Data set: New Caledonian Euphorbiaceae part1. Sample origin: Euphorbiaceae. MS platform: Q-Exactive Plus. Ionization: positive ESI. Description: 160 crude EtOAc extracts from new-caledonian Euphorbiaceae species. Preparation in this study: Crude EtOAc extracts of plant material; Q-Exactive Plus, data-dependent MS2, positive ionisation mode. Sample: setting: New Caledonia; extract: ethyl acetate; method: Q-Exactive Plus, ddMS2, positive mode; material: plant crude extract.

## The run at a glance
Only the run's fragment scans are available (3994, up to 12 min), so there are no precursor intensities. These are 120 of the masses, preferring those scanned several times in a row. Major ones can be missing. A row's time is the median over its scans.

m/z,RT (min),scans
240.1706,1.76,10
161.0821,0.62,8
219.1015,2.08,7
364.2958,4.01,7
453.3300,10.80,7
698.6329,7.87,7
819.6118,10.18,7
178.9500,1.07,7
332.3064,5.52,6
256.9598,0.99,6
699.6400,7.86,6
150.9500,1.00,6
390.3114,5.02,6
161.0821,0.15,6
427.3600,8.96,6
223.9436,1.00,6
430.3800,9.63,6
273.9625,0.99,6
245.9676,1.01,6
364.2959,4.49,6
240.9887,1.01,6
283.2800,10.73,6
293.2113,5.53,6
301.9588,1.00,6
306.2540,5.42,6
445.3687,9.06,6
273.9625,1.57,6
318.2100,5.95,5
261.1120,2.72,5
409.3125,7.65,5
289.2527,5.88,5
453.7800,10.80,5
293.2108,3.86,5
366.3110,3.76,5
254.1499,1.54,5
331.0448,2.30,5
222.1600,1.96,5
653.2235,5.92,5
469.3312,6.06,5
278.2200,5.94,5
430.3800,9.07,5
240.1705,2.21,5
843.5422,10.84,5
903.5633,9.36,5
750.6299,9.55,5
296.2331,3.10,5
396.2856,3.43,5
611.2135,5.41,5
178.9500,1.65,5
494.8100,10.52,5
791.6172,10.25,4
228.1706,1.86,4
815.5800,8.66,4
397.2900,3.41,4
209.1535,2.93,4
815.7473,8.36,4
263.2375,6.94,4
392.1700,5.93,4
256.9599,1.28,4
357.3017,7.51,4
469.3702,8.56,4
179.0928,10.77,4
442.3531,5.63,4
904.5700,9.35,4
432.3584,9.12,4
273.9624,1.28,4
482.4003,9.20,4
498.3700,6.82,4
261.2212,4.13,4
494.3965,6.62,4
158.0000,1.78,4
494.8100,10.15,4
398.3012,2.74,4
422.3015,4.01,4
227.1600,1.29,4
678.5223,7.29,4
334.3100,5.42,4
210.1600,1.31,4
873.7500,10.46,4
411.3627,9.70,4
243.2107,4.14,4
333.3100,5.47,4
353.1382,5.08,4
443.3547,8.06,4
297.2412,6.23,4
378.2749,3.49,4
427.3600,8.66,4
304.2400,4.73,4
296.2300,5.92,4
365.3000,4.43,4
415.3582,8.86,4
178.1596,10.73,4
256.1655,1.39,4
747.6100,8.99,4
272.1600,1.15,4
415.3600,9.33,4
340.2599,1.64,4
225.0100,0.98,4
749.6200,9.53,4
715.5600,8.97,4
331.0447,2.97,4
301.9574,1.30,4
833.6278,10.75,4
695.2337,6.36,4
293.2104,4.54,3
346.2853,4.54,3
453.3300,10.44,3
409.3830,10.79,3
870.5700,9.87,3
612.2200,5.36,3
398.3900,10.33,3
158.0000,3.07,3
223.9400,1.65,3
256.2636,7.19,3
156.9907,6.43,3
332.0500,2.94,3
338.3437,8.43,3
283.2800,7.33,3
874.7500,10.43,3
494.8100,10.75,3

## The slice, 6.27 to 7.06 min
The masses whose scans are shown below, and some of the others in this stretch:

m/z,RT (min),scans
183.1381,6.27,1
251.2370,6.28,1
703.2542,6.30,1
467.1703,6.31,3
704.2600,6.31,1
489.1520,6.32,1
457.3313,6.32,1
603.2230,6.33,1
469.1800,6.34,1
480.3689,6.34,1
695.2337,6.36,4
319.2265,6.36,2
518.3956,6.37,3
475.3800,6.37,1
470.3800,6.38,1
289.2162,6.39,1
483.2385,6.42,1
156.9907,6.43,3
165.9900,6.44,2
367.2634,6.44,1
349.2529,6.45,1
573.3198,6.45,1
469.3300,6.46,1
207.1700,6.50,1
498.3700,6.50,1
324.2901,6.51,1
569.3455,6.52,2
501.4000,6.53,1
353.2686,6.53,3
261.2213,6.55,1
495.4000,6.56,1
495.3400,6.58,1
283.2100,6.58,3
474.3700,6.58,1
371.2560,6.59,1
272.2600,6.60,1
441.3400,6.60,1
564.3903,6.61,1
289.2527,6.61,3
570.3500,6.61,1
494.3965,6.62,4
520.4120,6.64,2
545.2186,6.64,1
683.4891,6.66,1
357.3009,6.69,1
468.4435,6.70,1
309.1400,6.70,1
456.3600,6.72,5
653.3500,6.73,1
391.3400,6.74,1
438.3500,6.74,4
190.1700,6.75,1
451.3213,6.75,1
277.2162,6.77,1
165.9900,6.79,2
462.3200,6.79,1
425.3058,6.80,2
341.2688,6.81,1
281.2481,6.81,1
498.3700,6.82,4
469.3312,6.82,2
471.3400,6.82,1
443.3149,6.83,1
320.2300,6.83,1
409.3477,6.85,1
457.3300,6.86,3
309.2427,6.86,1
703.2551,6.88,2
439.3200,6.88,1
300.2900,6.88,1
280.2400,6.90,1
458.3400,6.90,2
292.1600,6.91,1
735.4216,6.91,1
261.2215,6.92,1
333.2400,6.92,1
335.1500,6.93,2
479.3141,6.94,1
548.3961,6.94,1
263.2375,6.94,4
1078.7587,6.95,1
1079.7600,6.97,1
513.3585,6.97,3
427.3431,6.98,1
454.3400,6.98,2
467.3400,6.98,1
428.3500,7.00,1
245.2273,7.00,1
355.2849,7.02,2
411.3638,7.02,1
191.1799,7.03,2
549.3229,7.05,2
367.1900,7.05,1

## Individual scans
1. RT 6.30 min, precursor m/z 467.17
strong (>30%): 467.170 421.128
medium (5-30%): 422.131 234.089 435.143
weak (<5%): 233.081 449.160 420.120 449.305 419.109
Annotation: No confident formula. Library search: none.

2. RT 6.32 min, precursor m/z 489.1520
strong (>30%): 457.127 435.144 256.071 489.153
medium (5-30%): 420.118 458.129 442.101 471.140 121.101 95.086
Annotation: Fragments with one fitting formula: 95.086 C7H11+. No confident formula. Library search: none.

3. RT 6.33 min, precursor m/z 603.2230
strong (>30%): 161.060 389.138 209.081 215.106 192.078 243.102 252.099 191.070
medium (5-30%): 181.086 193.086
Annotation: No confident formula. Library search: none.

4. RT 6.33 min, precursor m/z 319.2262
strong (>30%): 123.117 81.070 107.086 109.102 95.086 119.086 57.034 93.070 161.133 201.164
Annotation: Tentative: 7-hydroxy-10-(hydroxymethyl)-4,8,11,15-tetramethylbicyclo[11.2.0]pentadeca-4,8,14-trien-6-one (C20H30O3, [M+H]+), CC1=CC(=O)C(O)C(C)=CC(CO)C(C)CC2C=C(C)C2CC1, or a close isomer. The isomer CC1=CC(=O)C(=O)C(C)CC(CO)C(C)CC2C=C(C)C2CC1 fits about as well. Compound class: Organooxygen compounds.
Assigned peaks: 81.070: C6H9+ | 93.070: C7H9+ | 95.086: C7H11+ | 107.086: C8H11+ | 109.102: C8H13+ | 119.086: C9H11+ | 161.133: C12H17+ | 201.164: C15H21+

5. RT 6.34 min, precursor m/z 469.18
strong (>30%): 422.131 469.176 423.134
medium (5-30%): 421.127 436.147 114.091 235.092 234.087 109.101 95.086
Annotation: Fragments with one fitting formula: 109.101 C8H13+, 95.086 C7H11+. No confident formula. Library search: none.

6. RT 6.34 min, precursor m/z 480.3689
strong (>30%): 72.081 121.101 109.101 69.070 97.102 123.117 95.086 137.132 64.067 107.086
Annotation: Fragments with one fitting formula: 137.132 C10H17+, 109.101 C8H13+, 107.086 C8H11+, 97.102 C7H13+, 95.086 C7H11+, 72.081 C4H10N+, 69.070 C5H9+. No confident formula. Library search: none.

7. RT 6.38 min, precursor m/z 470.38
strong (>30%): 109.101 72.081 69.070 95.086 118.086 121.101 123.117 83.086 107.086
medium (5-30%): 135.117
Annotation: Fragments with one fitting formula: 118.086 C5H12NO2+, 109.101 C8H13+, 107.086 C8H11+, 95.086 C7H11+, 83.086 C6H11+, 72.081 C4H10N+, 69.070 C5H9+. No confident formula. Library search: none.

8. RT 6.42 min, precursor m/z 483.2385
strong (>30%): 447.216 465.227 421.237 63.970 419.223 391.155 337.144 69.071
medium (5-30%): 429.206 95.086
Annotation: Fragments with one fitting formula: 95.086 C7H11+, 69.071 C5H9+. No confident formula. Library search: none.

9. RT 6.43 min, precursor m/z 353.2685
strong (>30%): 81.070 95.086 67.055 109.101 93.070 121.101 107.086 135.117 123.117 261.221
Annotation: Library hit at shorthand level: MG 18:3 | C21H36O4 | [M+H]+. Double-bond position and branching are not determined.
Assigned peaks: 67.055: C5H7+ | 81.070: C6H9+ | 93.070: C7H9+ | 95.086: C7H11+ | 107.086: C8H11+ | 109.101: C8H13+ | 261.221: C18H29O+ loss of C3H8O3

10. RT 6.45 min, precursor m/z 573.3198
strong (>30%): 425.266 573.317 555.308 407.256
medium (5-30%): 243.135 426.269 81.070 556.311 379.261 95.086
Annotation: Fragments with one fitting formula: 95.086 C7H11+, 81.070 C6H9+. No confident formula. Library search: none.

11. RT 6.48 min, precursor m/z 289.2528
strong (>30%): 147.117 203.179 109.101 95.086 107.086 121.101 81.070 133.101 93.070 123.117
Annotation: [M+H-H2O]+ of FA 20:3, C20H34O2; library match, given at the level the spectrum supports. Double-bond position and branching are not determined.
Assigned peaks: 81.070: C6H9+ | 93.070: C7H9+ | 95.086: C7H11+ | 107.086: C8H11+ | 109.101: C8H13+

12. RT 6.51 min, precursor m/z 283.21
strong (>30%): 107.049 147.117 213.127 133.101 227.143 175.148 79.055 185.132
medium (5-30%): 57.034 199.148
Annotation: Fragments with one fitting formula: 79.055 C6H7+, 57.034 C3H5O+. No confident formula. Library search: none.

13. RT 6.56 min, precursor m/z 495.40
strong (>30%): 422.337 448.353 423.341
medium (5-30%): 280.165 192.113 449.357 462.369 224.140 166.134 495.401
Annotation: No confident formula. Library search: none.

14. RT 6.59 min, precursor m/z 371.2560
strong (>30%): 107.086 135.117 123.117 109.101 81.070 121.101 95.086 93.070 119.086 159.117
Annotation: Fragments with one fitting formula: 159.117 C12H15+, 119.086 C9H11+, 109.101 C8H13+, 107.086 C8H11+, 95.086 C7H11+, 93.070 C7H9+, 81.070 C6H9+. No confident formula. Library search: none.

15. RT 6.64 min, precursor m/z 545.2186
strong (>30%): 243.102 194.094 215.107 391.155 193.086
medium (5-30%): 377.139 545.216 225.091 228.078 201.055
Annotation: No confident formula. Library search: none.

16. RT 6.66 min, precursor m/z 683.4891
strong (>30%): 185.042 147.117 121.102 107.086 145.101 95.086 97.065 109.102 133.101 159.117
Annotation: Fragments with one fitting formula: 159.117 C12H15+, 145.101 C11H13+, 109.102 C8H13+, 107.086 C8H11+, 97.065 C6H9O+, 95.086 C7H11+. No confident formula. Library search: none.

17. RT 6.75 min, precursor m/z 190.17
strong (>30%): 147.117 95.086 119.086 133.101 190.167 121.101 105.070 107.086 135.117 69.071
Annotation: Fragments with one fitting formula: 119.086 C9H11+. No confident formula. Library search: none.

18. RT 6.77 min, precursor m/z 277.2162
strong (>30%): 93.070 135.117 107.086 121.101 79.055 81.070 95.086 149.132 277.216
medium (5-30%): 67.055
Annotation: C18H30O3, seen as [M+H-H2O]+: FA 18:3;O. Belongs to fatty acid.
Assigned peaks: 67.055: C5H7+ | 79.055: C6H7+ | 81.070: C6H9+ | 93.070: C7H9+ | 95.086: C7H11+ | 107.086: C8H11+ | 149.132: C11H17+ | 277.216: C18H29O2+ precursor

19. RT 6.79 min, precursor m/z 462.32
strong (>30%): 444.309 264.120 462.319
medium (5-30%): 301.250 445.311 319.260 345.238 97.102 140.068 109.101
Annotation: Fragments with one fitting formula: 109.101 C8H13+, 97.102 C7H13+. No confident formula. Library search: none.

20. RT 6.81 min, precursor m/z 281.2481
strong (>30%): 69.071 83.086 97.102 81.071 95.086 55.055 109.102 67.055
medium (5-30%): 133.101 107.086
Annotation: Lipid FA 18:2 (C18H32O2, [M+H]+), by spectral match.
Assigned peaks: 67.055: C5H7+ | 69.071: C5H9+ | 81.071: C6H9+ | 83.086: C6H11+ | 95.086: C7H11+ | 97.102: C7H13+ | 107.086: C8H11+ | 109.102: C8H13+

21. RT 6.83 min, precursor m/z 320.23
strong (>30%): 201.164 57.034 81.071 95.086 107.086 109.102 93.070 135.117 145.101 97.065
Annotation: Ion C20H31O3+, likely [M+H]+ of C20H30O3; structure open. The selected precursor is its M+1 isotope peak. (p = 0.86)

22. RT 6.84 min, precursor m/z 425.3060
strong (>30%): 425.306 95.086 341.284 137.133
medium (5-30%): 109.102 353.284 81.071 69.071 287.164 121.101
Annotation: Fragments with one fitting formula: 137.133 C10H17+, 109.102 C8H13+, 95.086 C7H11+, 81.071 C6H9+, 69.071 C5H9+. No confident formula. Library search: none.

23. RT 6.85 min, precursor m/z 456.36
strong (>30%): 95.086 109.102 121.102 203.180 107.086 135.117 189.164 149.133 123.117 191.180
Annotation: Fragments with one fitting formula: 149.133 C11H17+, 109.102 C8H13+, 107.086 C8H11+, 95.086 C7H11+. No confident formula. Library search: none.

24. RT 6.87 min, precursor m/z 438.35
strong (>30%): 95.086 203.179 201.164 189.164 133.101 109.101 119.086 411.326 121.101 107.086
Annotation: Fragments with one fitting formula: 119.086 C9H11+, 109.101 C8H13+, 107.086 C8H11+, 95.086 C7H11+. No confident formula. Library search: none.

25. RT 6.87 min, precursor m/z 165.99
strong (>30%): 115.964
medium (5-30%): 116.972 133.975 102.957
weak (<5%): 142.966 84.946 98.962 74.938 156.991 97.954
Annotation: Likely inorganic or metal-containing ion. (p = 0.80)

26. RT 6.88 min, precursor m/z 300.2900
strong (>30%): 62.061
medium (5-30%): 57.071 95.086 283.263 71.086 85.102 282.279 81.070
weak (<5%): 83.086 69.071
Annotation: Level 2: Palmitoylethanolamide | C18H37NO2 | [M+H]+ | CCCCCCCCCCCCCCCC(=O)NCCO Lipid shorthand: NAE 16:0. Chain isomers are possible.
Assigned peaks: 57.071: C4H9+ | 62.061: C2H8NO+ | 69.071: C5H9+ | 71.086: C5H11+ | 81.070: C6H9+ | 83.086: C6H11+ | 85.102: C6H13+ | 95.086: C7H11+ | 282.279: C18H36NO+ loss of H2O | 283.263: C18H35O2+ loss of NH3

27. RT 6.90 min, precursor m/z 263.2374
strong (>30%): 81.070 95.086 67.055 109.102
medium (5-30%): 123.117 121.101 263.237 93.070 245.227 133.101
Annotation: C18H32O2, seen as [M+H-H2O]+: FA 18:2. Compound class: fatty acid.
Assigned peaks: 67.055: C5H7+ | 81.070: C6H9+ | 93.070: C7H9+ | 95.086: C7H11+ | 109.102: C8H13+ | 263.237: C18H31O+ precursor

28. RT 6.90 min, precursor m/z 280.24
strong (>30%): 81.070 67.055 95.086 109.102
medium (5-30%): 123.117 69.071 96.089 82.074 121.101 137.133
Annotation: Fragments with one fitting formula: 137.133 C10H17+, 109.102 C8H13+, 95.086 C7H11+, 81.070 C6H9+, 69.071 C5H9+, 67.055 C5H7+. No confident formula. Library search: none.

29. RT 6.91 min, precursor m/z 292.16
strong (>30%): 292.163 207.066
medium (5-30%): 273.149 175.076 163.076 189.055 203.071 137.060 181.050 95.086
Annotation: Fragments with one fitting formula: 95.086 C7H11+. No confident formula. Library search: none.

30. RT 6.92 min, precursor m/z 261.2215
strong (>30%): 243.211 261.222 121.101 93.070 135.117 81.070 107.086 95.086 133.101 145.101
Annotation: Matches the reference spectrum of FA 18:3: C18H30O2, ion [M+H-H2O]+.
Assigned peaks: 81.070: C6H9+ | 93.070: C7H9+ | 95.086: C7H11+ | 107.086: C8H11+ | 145.101: C11H13+ | 243.211: C18H27+ loss of H2O | 261.222: C18H29O+ precursor

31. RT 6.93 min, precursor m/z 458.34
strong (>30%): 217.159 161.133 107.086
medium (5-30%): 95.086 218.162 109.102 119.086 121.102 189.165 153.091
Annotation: Fragments with one fitting formula: 161.133 C12H17+, 119.086 C9H11+, 109.102 C8H13+, 107.086 C8H11+, 95.086 C7H11+. No confident formula. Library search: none.

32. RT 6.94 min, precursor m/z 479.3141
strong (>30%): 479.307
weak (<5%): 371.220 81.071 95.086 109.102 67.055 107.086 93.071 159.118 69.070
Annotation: Fragments with one fitting formula: 159.118 C12H15+, 109.102 C8H13+, 107.086 C8H11+, 95.086 C7H11+, 93.071 C7H9+, 81.071 C6H9+, 69.070 C5H9+, 67.055 C5H7+. No confident formula. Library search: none.

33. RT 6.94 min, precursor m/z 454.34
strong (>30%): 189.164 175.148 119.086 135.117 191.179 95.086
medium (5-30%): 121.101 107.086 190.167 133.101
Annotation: [M+H]+ of C30H44O3; a weak lead is CC(C)=C1CCC2(C)C1CCC1(C)C2C(=O)C=C2C3CC(C)(C(=O)O)CCC3(C)CCC21C or something close to it. (p = 0.50) Likely class: Prenol lipids. The selected precursor is its M+1 isotope peak.

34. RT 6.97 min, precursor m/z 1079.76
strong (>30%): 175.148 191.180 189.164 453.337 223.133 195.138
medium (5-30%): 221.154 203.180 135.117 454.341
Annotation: No confident formula. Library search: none.

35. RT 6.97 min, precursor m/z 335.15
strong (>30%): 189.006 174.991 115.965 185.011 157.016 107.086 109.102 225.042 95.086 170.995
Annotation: Likely nickel adduct ion: NiC16H27N3O+. A better scan would help confirm this. (p = 0.82)

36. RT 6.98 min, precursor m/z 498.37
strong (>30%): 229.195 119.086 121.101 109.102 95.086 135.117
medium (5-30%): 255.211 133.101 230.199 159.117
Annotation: Fragments with one fitting formula: 159.117 C12H15+, 119.086 C9H11+, 109.102 C8H13+, 95.086 C7H11+. No confident formula. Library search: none.

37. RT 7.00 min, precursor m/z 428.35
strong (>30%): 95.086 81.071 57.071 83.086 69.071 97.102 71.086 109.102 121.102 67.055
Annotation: [M+H]+ of C28H45NO2. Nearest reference: FA 20:2 amide of tyramine; the fit is partial.
Assigned peaks: 57.071: C4H9+ | 67.055: C5H7+ | 69.071: C5H9+ | 71.086: C5H11+ | 81.071: C6H9+ | 83.086: C6H11+ | 95.086: C7H11+ | 97.102: C7H13+ | 109.102: C8H13+

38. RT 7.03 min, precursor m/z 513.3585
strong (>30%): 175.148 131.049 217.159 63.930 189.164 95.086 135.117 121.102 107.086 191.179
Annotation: Fragments with one fitting formula: 107.086 C8H11+, 95.086 C7H11+. No confident formula. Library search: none.

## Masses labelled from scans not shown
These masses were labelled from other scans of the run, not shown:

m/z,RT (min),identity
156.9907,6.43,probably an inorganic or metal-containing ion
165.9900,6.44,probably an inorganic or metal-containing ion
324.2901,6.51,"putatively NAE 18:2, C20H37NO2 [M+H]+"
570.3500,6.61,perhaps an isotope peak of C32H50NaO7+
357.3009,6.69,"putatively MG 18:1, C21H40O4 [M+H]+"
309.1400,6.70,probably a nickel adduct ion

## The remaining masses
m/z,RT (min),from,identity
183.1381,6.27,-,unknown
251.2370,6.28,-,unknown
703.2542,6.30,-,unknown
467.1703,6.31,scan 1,unknown
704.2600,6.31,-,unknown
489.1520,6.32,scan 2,unknown
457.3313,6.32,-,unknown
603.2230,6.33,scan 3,unknown
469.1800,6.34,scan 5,unknown
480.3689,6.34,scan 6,unknown
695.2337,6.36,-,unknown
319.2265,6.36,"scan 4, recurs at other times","tentatively 7-hydroxy-10-(hydroxymethyl)-4,8,11,15-tetramethylbicyclo[11.2.0]pentadeca-4,8,14-trien-6-one or an isomer, C20H30O3 [M+H]+ (perhaps background, or a peak's tail)"
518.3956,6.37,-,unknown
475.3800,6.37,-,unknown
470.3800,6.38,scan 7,unknown
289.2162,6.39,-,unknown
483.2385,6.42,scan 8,unknown
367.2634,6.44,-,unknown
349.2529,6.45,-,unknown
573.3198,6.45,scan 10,unknown
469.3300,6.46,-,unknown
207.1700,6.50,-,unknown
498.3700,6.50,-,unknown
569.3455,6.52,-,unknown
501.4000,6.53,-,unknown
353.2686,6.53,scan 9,"putatively MG 18:3, C21H36O4 [M+H]+"
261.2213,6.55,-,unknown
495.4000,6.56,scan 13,unknown
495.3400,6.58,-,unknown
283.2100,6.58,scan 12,unknown
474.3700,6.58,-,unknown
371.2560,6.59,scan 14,unknown
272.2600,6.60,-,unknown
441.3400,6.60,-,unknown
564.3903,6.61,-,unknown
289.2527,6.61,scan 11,"putatively FA 20:3, C20H34O2 [M+H-H2O]+"
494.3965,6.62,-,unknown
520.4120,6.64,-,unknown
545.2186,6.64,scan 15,unknown
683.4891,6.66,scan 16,unknown
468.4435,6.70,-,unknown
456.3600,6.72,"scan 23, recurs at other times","unknown (perhaps background, or a peak's tail)"
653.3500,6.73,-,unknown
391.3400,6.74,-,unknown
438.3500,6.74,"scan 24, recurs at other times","unknown (perhaps background, or a peak's tail)"
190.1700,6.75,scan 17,unknown
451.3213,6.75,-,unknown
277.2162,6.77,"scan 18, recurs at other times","putatively FA 18:3;O, C18H30O3 [M+H-H2O]+ (perhaps background, or a peak's tail)"
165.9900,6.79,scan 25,probably an inorganic or metal-containing ion
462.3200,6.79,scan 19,unknown
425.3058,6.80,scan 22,unknown
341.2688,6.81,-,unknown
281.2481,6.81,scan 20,"putatively FA 18:2, C18H32O2 [M+H]+"
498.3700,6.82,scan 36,unknown
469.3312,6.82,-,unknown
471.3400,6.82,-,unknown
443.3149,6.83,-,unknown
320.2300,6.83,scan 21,perhaps an isotope peak of C20H31O3+
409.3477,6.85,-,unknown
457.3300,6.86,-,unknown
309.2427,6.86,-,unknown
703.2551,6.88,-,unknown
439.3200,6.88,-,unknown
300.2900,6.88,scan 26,"putatively Palmitoylethanolamide or an isomer, C18H37NO2 [M+H]+"
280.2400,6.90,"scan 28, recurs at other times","unknown (perhaps background, or a peak's tail)"
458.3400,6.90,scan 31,unknown
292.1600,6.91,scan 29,unknown
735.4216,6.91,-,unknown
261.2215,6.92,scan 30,"putatively FA 18:3, C18H30O2 [M+H-H2O]+"
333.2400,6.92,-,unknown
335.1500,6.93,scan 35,probably a nickel adduct ion
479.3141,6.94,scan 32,unknown
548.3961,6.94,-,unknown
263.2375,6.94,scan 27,"putatively FA 18:2, C18H32O2 [M+H-H2O]+"
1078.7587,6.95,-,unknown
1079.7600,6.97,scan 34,unknown
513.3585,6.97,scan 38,unknown
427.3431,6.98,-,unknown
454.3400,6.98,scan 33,perhaps an isotope peak of C30H45O3+
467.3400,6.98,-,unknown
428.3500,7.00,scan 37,"tentatively FA 20:2 amide of tyramine or an isomer, C28H45NO2 [M+H]+"
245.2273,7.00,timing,probably [M+H-2H2O]+ of the molecule that gives 263.2375 (putatively FA 18:2)
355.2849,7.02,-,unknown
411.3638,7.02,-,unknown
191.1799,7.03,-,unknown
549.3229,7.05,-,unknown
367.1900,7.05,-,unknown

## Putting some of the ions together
- At 6.94 min, 2 masses probably come from one molecule, putatively FA 18:2 (C18H32O2): 263.2375 [M+H-H2O]+ and 245.2273 [M+H-2H2O]+.